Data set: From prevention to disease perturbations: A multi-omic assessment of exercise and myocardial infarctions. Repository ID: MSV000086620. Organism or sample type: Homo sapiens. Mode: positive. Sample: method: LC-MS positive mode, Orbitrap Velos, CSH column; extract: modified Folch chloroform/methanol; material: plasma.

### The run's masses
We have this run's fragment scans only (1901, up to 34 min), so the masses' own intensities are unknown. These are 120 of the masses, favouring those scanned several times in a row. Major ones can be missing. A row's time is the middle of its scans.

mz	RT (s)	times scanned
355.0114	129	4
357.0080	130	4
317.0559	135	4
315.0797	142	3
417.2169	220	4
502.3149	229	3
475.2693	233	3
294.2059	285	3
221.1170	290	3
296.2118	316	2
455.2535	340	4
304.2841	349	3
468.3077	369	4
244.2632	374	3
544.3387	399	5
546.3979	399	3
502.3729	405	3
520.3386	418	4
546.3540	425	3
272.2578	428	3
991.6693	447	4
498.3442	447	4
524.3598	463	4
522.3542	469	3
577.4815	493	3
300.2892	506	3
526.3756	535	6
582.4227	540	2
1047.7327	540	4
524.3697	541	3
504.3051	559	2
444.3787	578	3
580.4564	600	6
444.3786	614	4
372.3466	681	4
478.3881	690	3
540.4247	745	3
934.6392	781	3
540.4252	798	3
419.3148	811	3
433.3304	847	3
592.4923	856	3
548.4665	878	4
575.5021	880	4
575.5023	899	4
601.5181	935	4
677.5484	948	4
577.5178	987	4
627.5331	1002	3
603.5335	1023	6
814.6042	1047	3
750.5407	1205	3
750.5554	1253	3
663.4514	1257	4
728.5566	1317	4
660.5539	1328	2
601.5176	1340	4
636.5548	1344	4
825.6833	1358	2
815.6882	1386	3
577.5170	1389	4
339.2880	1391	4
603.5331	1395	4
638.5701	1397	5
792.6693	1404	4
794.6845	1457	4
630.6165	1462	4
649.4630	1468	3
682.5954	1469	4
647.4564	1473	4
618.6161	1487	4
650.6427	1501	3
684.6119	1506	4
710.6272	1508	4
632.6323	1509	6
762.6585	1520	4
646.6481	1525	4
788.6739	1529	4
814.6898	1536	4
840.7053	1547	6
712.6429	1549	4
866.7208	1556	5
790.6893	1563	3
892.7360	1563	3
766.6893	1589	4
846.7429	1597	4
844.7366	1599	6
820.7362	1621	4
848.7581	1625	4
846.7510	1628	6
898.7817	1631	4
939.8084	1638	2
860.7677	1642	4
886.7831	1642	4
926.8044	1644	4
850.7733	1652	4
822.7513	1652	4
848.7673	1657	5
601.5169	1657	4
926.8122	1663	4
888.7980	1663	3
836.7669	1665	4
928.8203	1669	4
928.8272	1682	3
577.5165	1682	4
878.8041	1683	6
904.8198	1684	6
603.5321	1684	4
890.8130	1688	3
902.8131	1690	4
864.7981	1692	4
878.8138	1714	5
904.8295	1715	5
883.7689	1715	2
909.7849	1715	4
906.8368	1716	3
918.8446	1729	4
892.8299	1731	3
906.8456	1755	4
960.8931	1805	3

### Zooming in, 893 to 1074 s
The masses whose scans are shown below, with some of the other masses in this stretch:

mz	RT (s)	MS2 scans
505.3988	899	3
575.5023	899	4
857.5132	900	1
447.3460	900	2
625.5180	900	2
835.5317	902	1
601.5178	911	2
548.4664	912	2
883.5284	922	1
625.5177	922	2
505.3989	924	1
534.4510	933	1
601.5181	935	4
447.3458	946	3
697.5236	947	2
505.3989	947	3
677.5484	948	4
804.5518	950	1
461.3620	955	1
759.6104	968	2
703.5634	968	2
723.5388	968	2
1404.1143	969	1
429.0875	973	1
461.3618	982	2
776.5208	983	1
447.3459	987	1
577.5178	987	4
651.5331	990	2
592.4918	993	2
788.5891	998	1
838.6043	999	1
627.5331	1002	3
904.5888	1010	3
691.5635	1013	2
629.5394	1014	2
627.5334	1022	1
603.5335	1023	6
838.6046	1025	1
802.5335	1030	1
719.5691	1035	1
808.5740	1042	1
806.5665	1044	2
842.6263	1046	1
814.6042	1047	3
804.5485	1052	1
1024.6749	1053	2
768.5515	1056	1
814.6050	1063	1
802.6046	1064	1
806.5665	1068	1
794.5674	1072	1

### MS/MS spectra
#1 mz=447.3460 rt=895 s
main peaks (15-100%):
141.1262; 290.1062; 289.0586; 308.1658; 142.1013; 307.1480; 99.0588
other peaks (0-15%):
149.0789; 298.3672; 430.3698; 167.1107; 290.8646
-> Ion formula probably C28H47O4+. A better scan would help confirm this. Some main peaks are unassigned, so the spectrum may be mixed.

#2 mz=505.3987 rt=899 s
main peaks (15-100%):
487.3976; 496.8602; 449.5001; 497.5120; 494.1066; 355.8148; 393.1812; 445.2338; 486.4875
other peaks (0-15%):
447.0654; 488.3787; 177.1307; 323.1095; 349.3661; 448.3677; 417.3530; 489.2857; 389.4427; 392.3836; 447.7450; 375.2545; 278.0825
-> Ion formula probably C30H53N2O4+. A better scan would help confirm this. Some main peaks are unassigned, so the spectrum may be mixed.

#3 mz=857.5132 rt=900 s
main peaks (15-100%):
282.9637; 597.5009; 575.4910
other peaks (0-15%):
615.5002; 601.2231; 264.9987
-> Likely the lipid PI 34:2 (C43H79O13P, [M+Na]+). A better scan would help confirm this.

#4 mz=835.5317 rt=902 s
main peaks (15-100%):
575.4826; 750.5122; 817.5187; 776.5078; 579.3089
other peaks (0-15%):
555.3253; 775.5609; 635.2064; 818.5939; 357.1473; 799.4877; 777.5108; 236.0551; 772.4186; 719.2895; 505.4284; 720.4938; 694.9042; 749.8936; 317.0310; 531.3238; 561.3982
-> Comes out with scan 3, and together they fit one molecule, C43H79O13P, as [M+Na]+ there and [M+H]+ here. That would make the ion C43H80O13P+.
Annotated peaks:
  357.1473 = C24H21O3+
  575.4826 = C40H63O2+
  817.5187 = C43H78O12P+ (loss of H2O)

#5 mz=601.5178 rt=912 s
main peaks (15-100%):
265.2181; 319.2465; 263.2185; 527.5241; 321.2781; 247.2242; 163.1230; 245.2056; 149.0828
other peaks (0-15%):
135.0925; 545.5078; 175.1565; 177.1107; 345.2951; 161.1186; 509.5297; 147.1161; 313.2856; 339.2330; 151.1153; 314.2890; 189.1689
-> Ion formula probably C39H69O4+. Some main peaks are unassigned, so the spectrum may be mixed.

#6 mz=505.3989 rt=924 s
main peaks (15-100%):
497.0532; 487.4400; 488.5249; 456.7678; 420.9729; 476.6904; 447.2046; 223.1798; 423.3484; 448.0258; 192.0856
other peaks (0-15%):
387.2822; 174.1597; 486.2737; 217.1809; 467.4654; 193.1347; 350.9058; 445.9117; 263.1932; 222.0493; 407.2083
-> Likely siloxane background ion. A better scan would help confirm this.

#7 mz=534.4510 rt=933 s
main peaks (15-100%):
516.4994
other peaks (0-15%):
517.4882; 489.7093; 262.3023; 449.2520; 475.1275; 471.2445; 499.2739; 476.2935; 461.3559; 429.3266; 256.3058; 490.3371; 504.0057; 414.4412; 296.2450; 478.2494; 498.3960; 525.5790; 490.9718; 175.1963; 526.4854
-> Ion formula probably C33H60NO4+. A better scan would help confirm this. Some main peaks are unassigned, so the spectrum may be mixed.

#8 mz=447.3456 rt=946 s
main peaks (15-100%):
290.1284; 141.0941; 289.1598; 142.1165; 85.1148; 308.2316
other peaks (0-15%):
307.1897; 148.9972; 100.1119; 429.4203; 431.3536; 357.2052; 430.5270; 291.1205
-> Ion formula probably C28H47O4+. Some main peaks are unassigned, so the spectrum may be mixed.

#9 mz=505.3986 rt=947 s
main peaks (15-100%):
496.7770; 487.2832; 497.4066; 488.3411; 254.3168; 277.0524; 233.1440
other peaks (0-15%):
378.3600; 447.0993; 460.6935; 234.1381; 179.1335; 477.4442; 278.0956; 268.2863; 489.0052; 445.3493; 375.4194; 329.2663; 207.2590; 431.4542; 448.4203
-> Likely siloxane background ion. A better scan would help confirm this.

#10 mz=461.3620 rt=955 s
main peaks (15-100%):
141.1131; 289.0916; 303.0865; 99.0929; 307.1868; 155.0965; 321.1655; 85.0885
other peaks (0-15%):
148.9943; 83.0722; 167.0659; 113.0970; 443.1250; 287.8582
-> The ion is C29H49O4+. A better scan would help confirm this. Some main peaks are unassigned, so the spectrum may be mixed.

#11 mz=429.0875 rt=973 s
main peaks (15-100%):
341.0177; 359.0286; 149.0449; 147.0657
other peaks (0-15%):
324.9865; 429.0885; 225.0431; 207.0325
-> Likely siloxane background ion.

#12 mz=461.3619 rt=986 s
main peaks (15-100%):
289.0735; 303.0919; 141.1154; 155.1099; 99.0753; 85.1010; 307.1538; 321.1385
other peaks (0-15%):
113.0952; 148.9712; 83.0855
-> The ion is C29H49O4+. A better scan would help confirm this. Some main peaks are unassigned, so the spectrum may be mixed.

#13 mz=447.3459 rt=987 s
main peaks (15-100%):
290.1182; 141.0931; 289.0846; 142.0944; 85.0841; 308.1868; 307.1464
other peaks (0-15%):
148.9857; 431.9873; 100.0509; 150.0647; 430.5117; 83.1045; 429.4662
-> Ion formula probably C28H47O4+. A better scan would help confirm this. Some main peaks are unassigned, so the spectrum may be mixed.

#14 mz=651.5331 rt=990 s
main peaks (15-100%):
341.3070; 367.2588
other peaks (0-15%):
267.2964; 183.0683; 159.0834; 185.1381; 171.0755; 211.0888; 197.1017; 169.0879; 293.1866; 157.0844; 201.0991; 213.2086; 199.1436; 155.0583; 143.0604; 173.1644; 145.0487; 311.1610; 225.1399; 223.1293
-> The ion is C43H71O4+. A better scan would help confirm this.

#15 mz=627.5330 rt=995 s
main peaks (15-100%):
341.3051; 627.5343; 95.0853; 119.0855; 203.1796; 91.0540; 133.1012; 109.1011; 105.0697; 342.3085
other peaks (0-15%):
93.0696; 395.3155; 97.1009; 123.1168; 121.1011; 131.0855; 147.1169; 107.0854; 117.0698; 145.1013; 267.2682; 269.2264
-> Ion formula probably C41H71O4+.
Annotated peaks:
  91.0540 = C7H7+
  93.0696 = C7H9+
  95.0853 = C7H11+
  97.1009 = C7H13+
  105.0697 = C8H9+
  107.0854 = C8H11+
  109.1011 = C8H13+
  117.0698 = C9H9+
  119.0855 = C9H11+
  121.1011 = C9H13+
  123.1168 = C9H15+
  131.0855 = C10H11+
  133.1012 = C10H13+
  145.1013 = C11H13+
  147.1169 = C11H15+
  203.1796 = C15H23+
  267.2682 = C18H35O+
  269.2264 = C20H29+
  341.3051 = C21H41O3+
  395.3155 = C24H43O4+
  627.5343 = C41H71O4+ precursor

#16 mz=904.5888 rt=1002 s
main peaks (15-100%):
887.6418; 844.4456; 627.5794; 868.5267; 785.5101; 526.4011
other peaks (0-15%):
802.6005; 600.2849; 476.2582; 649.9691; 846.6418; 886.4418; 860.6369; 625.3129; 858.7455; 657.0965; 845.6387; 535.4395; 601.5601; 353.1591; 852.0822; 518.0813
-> Ion formula probably C47H87NO13P+. A better scan would help confirm this. Some main peaks are unassigned, so the spectrum may be mixed.

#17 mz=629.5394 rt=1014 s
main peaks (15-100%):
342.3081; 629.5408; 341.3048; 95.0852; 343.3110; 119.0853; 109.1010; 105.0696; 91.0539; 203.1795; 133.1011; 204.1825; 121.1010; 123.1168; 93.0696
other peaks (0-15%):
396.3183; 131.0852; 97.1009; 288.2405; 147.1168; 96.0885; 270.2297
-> Ion formula probably C41H71O4+. Class: Glycerolipids. The selected precursor is its M+2 isotope peak.

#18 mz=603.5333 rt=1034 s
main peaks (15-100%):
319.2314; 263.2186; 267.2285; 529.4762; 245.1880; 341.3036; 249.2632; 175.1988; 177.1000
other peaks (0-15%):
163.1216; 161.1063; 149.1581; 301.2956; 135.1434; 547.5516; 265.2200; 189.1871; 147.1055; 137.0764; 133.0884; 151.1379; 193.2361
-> Ion formula probably C39H71O4+. Some main peaks are unassigned, so the spectrum may be mixed.

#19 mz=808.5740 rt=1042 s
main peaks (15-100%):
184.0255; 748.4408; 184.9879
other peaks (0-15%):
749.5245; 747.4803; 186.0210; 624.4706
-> Ion formula probably C46H81NO8P+. The selected precursor is its M+2 isotope peak.

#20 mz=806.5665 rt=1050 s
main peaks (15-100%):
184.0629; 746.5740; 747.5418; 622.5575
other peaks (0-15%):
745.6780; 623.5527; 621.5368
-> Ion formula probably C46H81NO8P+. A better scan would help confirm this. Some main peaks are unassigned, so the spectrum may be mixed.

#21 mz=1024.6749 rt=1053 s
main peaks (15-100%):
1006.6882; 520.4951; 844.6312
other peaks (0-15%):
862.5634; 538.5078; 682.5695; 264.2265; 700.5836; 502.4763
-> Ion formula probably C52H98NO18+. Some main peaks are unassigned, so the spectrum may be mixed.

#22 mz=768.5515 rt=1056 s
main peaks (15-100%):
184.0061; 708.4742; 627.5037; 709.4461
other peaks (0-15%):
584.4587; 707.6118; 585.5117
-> Ion formula probably C43H79NO8P+.

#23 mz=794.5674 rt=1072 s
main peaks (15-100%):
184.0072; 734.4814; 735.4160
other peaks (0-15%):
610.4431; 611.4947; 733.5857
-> Ion formula probably C45H81NO8P+. A better scan would help confirm this.

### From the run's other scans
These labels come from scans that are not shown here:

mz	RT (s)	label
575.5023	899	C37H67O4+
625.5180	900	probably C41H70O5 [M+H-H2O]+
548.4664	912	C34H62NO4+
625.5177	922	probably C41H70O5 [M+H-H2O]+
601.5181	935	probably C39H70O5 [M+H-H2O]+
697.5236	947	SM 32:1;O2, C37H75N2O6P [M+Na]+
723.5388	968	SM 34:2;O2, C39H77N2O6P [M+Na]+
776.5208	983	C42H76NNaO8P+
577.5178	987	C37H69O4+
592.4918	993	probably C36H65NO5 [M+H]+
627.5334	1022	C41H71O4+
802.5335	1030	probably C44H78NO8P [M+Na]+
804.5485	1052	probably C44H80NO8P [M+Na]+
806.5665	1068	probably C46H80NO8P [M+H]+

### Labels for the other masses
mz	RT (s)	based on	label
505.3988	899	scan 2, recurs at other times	tentatively C30H53N2O4+ (the spectrum may be mixed) (perhaps background, or a peak's tail)
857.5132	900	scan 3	likely PI 34:2, C43H79O13P [M+Na]+
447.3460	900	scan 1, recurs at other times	tentatively C28H47O4+ (the spectrum may be mixed) (perhaps background, or a peak's tail)
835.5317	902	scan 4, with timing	probably [M+H]+ of the molecule that gives 857.5132 (likely PI 34:2)
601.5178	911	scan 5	tentatively C39H69O4+ (the spectrum may be mixed)
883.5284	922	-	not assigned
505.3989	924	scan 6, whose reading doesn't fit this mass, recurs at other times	not assigned (perhaps background, or a peak's tail)
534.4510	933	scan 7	tentatively C33H60NO4+ (the spectrum may be mixed)
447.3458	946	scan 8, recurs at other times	tentatively C28H47O4+ (the spectrum may be mixed) (perhaps background, or a peak's tail)
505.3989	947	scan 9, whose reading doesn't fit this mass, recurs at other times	not assigned (perhaps background, or a peak's tail)
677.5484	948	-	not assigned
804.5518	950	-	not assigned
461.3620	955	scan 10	probably C29H49O4+ (the spectrum may be mixed)
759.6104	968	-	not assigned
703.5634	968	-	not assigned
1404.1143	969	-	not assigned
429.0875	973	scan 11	probably a siloxane background ion
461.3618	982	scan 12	probably C29H49O4+ (the spectrum may be mixed)
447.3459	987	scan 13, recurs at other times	tentatively C28H47O4+ (the spectrum may be mixed) (perhaps background, or a peak's tail)
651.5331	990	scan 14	probably C43H71O4+
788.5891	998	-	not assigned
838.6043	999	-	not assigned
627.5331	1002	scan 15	tentatively C41H71O4+
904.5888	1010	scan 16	tentatively C47H87NO13P+ (the spectrum may be mixed)
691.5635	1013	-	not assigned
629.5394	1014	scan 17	perhaps an isotope peak of C41H71O4+
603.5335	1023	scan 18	tentatively C39H71O4+ (the spectrum may be mixed)
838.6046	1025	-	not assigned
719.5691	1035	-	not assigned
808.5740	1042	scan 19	perhaps an isotope peak of C46H81NO8P+
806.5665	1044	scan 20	tentatively C46H81NO8P+ (the spectrum may be mixed)
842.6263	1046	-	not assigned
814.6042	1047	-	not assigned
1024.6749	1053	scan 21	tentatively C52H98NO18+ (the spectrum may be mixed)
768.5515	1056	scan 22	tentatively C43H79NO8P+
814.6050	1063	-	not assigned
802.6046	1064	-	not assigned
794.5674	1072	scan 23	tentatively C45H81NO8P+

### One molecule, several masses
- At 900 s, 2 masses probably come from one molecule, likely PI 34:2 (C43H79O13P): 857.5132 [M+Na]+ and 835.5317 [M+H]+.